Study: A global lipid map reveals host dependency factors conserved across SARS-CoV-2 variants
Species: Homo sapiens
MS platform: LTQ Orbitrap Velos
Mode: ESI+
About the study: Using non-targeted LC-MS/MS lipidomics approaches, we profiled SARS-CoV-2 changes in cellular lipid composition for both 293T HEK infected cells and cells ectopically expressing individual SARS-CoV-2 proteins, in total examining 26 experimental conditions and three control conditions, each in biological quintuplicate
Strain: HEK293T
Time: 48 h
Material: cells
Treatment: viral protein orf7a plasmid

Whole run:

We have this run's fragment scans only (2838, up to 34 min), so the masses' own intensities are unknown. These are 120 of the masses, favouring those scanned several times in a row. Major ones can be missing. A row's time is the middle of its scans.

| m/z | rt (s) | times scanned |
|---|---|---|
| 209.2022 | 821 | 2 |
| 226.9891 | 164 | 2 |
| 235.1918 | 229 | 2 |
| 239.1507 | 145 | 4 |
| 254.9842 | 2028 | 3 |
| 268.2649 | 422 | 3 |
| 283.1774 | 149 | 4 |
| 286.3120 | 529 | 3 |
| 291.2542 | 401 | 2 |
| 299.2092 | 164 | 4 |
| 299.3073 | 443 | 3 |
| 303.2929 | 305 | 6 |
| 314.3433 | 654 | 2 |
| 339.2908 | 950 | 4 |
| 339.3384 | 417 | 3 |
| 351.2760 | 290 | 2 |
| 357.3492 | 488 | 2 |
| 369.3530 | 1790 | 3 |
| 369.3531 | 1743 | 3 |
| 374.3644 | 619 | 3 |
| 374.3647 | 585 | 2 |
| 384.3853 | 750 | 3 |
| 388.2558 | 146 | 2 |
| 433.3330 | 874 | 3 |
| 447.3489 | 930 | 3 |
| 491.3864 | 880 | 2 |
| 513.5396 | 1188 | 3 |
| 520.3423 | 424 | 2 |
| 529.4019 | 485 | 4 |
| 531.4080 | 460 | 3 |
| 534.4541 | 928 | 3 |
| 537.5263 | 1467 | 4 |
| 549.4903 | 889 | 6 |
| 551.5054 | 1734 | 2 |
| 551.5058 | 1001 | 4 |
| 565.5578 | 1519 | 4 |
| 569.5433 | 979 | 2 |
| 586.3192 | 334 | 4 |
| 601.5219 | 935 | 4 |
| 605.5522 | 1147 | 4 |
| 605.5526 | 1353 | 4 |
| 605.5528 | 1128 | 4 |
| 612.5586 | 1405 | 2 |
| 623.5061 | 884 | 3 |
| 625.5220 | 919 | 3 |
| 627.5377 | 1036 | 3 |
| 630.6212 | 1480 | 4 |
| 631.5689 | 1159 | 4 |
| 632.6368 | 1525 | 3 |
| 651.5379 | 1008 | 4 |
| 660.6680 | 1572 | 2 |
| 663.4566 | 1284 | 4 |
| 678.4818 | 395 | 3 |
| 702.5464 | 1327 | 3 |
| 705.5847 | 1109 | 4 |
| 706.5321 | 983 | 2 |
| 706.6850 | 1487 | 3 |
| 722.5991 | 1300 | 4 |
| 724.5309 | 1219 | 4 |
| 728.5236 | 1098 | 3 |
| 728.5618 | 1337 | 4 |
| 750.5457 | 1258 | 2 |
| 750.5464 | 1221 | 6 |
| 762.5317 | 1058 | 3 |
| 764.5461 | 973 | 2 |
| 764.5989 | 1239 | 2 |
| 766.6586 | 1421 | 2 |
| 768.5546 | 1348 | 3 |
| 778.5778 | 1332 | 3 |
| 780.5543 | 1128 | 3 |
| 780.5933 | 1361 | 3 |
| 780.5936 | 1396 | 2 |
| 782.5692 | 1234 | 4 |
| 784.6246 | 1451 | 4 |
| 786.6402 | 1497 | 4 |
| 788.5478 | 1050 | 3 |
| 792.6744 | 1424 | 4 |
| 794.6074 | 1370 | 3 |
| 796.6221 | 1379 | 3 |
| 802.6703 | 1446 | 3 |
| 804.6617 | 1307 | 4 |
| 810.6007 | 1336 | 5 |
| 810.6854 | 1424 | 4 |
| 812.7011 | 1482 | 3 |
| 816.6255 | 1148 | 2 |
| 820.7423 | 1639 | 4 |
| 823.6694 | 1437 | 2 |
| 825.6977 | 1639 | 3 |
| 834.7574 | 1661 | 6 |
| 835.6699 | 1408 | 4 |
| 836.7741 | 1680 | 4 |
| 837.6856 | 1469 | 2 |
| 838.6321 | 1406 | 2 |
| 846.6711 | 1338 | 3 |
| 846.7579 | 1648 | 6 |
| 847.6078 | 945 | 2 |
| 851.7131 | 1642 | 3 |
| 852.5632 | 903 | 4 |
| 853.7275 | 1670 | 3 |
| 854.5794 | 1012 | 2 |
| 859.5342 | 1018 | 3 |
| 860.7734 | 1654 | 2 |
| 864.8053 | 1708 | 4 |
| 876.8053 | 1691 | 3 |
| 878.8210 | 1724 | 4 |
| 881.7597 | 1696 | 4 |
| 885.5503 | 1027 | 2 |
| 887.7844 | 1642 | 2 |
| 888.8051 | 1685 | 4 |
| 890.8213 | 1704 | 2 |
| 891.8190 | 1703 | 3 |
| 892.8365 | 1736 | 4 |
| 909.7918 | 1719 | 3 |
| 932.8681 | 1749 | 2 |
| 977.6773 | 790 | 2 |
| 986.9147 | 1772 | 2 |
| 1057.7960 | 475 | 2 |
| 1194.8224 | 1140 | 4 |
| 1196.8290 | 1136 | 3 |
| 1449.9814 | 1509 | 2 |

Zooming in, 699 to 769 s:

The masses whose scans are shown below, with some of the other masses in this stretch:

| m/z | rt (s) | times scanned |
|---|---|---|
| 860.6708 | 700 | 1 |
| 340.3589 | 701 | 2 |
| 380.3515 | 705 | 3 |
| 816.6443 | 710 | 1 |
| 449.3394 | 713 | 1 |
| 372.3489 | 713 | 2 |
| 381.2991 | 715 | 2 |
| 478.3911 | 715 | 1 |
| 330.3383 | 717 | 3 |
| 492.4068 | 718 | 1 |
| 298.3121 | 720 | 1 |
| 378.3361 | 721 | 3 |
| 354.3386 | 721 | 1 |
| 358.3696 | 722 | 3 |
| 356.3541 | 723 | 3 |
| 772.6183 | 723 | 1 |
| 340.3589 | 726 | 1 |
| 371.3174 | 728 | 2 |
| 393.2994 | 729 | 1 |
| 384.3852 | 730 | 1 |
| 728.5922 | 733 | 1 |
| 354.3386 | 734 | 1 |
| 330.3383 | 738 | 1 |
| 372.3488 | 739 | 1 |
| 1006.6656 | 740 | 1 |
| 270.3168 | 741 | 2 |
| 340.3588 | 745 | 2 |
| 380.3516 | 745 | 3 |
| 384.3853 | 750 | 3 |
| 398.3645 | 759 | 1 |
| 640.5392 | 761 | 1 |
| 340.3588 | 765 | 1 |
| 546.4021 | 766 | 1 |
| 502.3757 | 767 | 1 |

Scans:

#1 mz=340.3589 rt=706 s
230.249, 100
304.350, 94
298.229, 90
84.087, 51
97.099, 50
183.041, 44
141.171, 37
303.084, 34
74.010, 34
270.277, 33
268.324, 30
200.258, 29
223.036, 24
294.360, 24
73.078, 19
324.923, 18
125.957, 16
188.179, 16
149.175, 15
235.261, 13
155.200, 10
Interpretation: Best ion formula, uncertain: C22H46NO+. Much of the strong signal is not assigned to this ion.

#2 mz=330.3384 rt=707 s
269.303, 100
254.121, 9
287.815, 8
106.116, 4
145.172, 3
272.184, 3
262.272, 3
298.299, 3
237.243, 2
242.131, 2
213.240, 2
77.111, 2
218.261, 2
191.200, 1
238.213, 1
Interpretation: Best ion formula, uncertain: C20H44NO2+. Much of the strong signal is not assigned to this ion.

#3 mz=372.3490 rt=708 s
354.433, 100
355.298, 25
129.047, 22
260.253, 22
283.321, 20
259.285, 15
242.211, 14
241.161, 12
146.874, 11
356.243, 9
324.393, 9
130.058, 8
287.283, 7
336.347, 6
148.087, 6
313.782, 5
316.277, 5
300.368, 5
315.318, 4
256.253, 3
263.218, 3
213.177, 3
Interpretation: Best ion formula, uncertain: C22H46NO3+. Much of the strong signal is not assigned to this ion.

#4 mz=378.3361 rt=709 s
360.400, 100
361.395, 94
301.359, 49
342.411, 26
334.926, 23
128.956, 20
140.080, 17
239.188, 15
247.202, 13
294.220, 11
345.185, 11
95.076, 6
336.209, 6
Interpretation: Best ion formula, uncertain: C22H45NNaO2+. Another ion of the same compound would help confirm this. Much of the strong signal is not assigned to this ion.

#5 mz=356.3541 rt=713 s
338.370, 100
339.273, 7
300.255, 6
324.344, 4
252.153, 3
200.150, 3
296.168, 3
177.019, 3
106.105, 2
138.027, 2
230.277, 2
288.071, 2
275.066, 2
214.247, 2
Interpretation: The ion is C22H46NO2+. Much of the strong signal is not assigned to this ion.

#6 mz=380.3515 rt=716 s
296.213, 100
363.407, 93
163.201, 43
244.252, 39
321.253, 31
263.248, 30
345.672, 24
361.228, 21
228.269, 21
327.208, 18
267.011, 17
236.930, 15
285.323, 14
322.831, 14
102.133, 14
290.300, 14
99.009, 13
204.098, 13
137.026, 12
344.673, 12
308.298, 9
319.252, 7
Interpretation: Best ion formula, uncertain: C22H47NNaO2+. Another ion of the same compound would help confirm this. Much of the strong signal is not assigned to this ion.

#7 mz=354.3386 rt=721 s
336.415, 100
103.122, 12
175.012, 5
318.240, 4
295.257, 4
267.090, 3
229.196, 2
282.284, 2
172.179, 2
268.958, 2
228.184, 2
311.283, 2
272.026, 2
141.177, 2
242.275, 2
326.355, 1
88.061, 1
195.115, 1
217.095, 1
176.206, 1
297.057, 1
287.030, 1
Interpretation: Best ion formula, uncertain: C22H44NO2+. Another ion of the same compound would help confirm this. Much of the strong signal is not assigned to this ion.

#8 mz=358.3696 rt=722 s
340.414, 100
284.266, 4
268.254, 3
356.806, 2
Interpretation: The ion is C22H48NO2+. Much of the strong signal is not assigned to this ion.

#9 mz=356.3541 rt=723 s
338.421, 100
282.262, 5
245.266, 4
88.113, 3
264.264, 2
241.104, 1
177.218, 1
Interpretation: Best ion formula, uncertain: C22H46NO2+. Much of the strong signal is not assigned to this ion.

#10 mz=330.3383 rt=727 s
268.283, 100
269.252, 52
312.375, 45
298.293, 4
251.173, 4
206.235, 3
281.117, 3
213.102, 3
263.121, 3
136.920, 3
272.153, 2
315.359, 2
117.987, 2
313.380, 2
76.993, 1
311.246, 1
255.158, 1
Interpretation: Best ion formula, uncertain: C20H44NO2+. Much of the strong signal is not assigned to this ion.

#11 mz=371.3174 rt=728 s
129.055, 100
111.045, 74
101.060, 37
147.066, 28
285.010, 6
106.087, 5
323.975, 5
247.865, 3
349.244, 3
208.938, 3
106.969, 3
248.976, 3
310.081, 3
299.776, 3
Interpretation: Likely Di(2-ethylhexyl) adipate, CCCCC(CC)COC(=O)CCCCC(=O)OCC(CC)CCCC (C22H42O4, [M+H]+). Class: Fatty Acyls.
Peak assignments:
- 101.060 C5H9O2+
- 111.045 C6H7O2+
- 129.055 C6H9O3+
- 147.066 C6H11O4+
Candidates for C22H42O4 [M+H]+, with the chance of each:
- 0.75 Di(2-ethylhexyl) adipate, CCCCC(CC)COC(=O)CCCCC(=O)OCC(CC)CCCC
- 0.07 Dioctyl adipate, CCCCCCCCOC(=O)CCCCC(=O)OCCCCCCCC
- 0.18 other

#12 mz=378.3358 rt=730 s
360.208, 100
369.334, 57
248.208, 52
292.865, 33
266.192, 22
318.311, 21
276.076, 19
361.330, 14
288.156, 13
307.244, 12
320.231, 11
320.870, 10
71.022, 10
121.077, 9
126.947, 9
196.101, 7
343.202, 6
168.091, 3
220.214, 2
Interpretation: Best ion formula, uncertain: C22H45NNaO2+. Another ion of the same compound would help confirm this. Much of the strong signal is not assigned to this ion.

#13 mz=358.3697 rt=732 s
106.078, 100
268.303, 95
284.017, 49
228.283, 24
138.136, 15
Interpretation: The ion is C22H48NO2+. Much of the strong signal is not assigned to this ion.

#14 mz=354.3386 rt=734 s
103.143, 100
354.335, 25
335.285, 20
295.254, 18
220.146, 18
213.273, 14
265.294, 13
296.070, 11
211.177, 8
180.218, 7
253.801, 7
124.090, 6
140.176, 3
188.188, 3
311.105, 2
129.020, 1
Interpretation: Best ion formula, uncertain: C22H44NO2+. A better scan would help confirm this. Much of the strong signal is not assigned to this ion.

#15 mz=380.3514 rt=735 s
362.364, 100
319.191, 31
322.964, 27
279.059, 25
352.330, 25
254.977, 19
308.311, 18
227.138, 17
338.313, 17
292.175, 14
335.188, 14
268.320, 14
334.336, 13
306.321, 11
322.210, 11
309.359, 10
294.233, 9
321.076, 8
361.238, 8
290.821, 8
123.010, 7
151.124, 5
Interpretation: Best ion formula, uncertain: C22H47NNaO2+. Another ion of the same compound would help confirm this. Much of the strong signal is not assigned to this ion.

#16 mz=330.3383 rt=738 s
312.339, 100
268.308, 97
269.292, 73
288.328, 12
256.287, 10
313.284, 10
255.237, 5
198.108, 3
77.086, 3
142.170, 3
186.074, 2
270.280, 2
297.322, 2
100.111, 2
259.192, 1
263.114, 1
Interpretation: Best ion formula, uncertain: C20H44NO2+. Much of the strong signal is not assigned to this ion.

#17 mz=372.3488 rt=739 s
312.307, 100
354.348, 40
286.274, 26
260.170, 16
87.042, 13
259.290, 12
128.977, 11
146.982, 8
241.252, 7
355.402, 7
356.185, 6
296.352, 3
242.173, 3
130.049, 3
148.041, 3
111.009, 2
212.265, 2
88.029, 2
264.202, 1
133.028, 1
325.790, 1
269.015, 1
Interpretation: Best ion formula, uncertain: C22H46NO3+. Much of the strong signal is not assigned to this ion.

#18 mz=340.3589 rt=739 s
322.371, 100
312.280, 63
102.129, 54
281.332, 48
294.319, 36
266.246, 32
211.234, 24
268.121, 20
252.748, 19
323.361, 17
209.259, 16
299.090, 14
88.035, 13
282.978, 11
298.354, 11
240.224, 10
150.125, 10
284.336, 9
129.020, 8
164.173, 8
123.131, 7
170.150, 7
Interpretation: Best ion formula, uncertain: C22H46NO+. A better scan would help confirm this. Much of the strong signal is not assigned to this ion.

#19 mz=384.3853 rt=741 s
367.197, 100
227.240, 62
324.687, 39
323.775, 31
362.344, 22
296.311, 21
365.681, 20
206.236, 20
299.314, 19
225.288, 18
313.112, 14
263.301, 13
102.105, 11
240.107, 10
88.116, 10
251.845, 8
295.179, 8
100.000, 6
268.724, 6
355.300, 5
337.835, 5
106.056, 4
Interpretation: Best ion formula, uncertain: C24H50NO2+. Much of the strong signal is not assigned to this ion.

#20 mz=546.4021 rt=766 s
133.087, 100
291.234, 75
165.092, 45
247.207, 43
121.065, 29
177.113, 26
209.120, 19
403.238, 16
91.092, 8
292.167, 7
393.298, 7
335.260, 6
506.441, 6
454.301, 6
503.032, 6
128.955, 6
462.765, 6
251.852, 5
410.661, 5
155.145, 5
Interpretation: [M+NH4]+ of C29H52O8; a weak lead is CCCCCCCCCc1ccc(OCCOCCOCCOCCOCCOCCOCCO)cc1 or something close to it.
Peak assignments:
- 121.065 C8H9O+
- 155.145 C10H19O+
- 165.092 C10H13O2+
- 247.207 C17H27O+
- 291.234 C19H31O2+
Candidates for C29H52O8 [M+NH4]+, with the chance of each:
- 0.21 CCCCCCCCCc1ccc(OCCOCCOCCOCCOCCOCCOCCO)cc1
- 0.17 CCCCCCC(C)(C)c1ccc(OCCOCCOCCOCCOCCOCCOCCO)cc1
- 0.62 other

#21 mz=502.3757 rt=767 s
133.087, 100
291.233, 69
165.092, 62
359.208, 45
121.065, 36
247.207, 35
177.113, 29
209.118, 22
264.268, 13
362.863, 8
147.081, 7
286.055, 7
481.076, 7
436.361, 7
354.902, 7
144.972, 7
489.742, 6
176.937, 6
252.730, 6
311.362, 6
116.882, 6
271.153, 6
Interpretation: [M+NH4]+ of C27H48O7; a weak lead is CCCCCCCCCc1ccc(OCCOCCOCCOCCOCCOCCO)cc1 or something close to it. Class: Benzene and substituted derivatives.
Peak assignments:
- 121.065 C8H9O+
- 147.081 C10H11O+
- 165.092 C10H13O2+
- 209.118 C12H17O3+
- 247.207 C17H27O+
- 359.208 C18H31O7+
Candidates for C27H48O7 [M+NH4]+, with the chance of each:
- 0.37 CCCCCCCCCc1ccc(OCCOCCOCCOCCOCCOCCO)cc1
- 0.29 CCCCCCC(C)(C)c1ccc(OCCOCCOCCOCCOCCOCCO)cc1
- 0.04 CCC(C)CCC(CC)c1ccc(OCCOCCOCCOCCOCCOCCO)cc1
- 0.30 other

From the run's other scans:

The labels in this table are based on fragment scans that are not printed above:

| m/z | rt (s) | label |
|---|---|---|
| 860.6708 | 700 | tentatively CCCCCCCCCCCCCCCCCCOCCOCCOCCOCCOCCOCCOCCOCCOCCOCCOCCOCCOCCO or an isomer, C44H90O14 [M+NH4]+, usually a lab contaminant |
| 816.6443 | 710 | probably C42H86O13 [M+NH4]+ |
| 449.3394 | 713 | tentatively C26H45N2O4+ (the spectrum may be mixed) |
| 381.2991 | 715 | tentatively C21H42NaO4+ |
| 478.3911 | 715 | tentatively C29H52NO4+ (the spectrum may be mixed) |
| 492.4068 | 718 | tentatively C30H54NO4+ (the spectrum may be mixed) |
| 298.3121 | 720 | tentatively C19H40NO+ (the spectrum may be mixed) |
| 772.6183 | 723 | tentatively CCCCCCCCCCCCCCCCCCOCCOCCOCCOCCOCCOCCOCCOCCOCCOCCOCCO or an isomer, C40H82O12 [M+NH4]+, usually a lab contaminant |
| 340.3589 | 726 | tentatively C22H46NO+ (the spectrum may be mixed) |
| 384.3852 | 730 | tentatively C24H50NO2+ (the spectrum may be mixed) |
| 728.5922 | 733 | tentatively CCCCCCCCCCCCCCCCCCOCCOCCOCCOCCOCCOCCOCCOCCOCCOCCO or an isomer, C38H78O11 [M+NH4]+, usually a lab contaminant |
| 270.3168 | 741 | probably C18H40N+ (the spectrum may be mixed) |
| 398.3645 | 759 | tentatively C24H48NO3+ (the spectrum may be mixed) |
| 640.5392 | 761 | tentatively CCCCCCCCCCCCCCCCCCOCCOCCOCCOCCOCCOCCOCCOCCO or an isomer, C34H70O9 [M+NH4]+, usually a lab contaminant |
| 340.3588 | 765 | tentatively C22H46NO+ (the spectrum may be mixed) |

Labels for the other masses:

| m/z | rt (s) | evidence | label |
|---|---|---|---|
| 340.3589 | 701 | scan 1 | tentatively C22H46NO+ (the spectrum may be mixed) |
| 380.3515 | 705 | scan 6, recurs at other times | tentatively C22H47NNaO2+ (the spectrum may be mixed) (perhaps background, or a peak's tail) |
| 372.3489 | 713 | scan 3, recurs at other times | tentatively C22H46NO3+ (the spectrum may be mixed) (perhaps background, or a peak's tail) |
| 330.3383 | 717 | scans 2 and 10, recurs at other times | tentatively C20H44NO2+ (the spectrum may be mixed) (perhaps background, or a peak's tail) |
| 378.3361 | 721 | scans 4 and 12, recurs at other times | tentatively C22H45NNaO2+ (the spectrum may be mixed) (perhaps background, or a peak's tail) |
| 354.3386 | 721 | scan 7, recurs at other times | tentatively C22H44NO2+ (the spectrum may be mixed) (perhaps background, or a peak's tail) |
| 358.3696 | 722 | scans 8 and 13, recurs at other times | probably C22H48NO2+ (the spectrum may be mixed) (perhaps background, or a peak's tail) |
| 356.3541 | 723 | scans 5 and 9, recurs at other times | probably C22H46NO2+ (the spectrum may be mixed) (perhaps background, or a peak's tail) |
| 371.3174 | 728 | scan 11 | likely Di(2-ethylhexyl) adipate, C22H42O4 [M+H]+, usually a lab contaminant |
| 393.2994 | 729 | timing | probably [M+Na]+ of the molecule that gives 371.3174 (likely Di(2-ethylhexyl) adipate), usually a lab contaminant |
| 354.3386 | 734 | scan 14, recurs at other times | tentatively C22H44NO2+ (the spectrum may be mixed) (perhaps background, or a peak's tail) |
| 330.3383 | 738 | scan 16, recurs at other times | tentatively C20H44NO2+ (the spectrum may be mixed) (perhaps background, or a peak's tail) |
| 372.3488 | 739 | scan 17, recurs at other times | tentatively C22H46NO3+ (the spectrum may be mixed) (perhaps background, or a peak's tail) |
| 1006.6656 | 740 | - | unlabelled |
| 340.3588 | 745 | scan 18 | tentatively C22H46NO+ (the spectrum may be mixed) |
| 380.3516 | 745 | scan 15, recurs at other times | tentatively C22H47NNaO2+ (the spectrum may be mixed) (perhaps background, or a peak's tail) |
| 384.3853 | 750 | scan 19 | tentatively C24H50NO2+ (the spectrum may be mixed) |
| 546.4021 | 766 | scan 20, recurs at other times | tentatively CCCCCCCCCc1ccc(OCCOCCOCCOCCOCCOCCOCCO)cc1 or an isomer, C29H52O8 [M+NH4]+, usually a lab contaminant (perhaps background, or a peak's tail) |
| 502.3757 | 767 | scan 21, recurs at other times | tentatively CCCCCCCCCc1ccc(OCCOCCOCCOCCOCCOCCO)cc1 or an isomer, C27H48O7 [M+NH4]+, usually a lab contaminant (perhaps background, or a peak's tail) |

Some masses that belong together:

- At 728 s, 2 masses probably come from one molecule, likely Di(2-ethylhexyl) adipate (C22H42O4), usually a lab contaminant: 371.3174 [M+H]+ and 393.2994 [M+Na]+.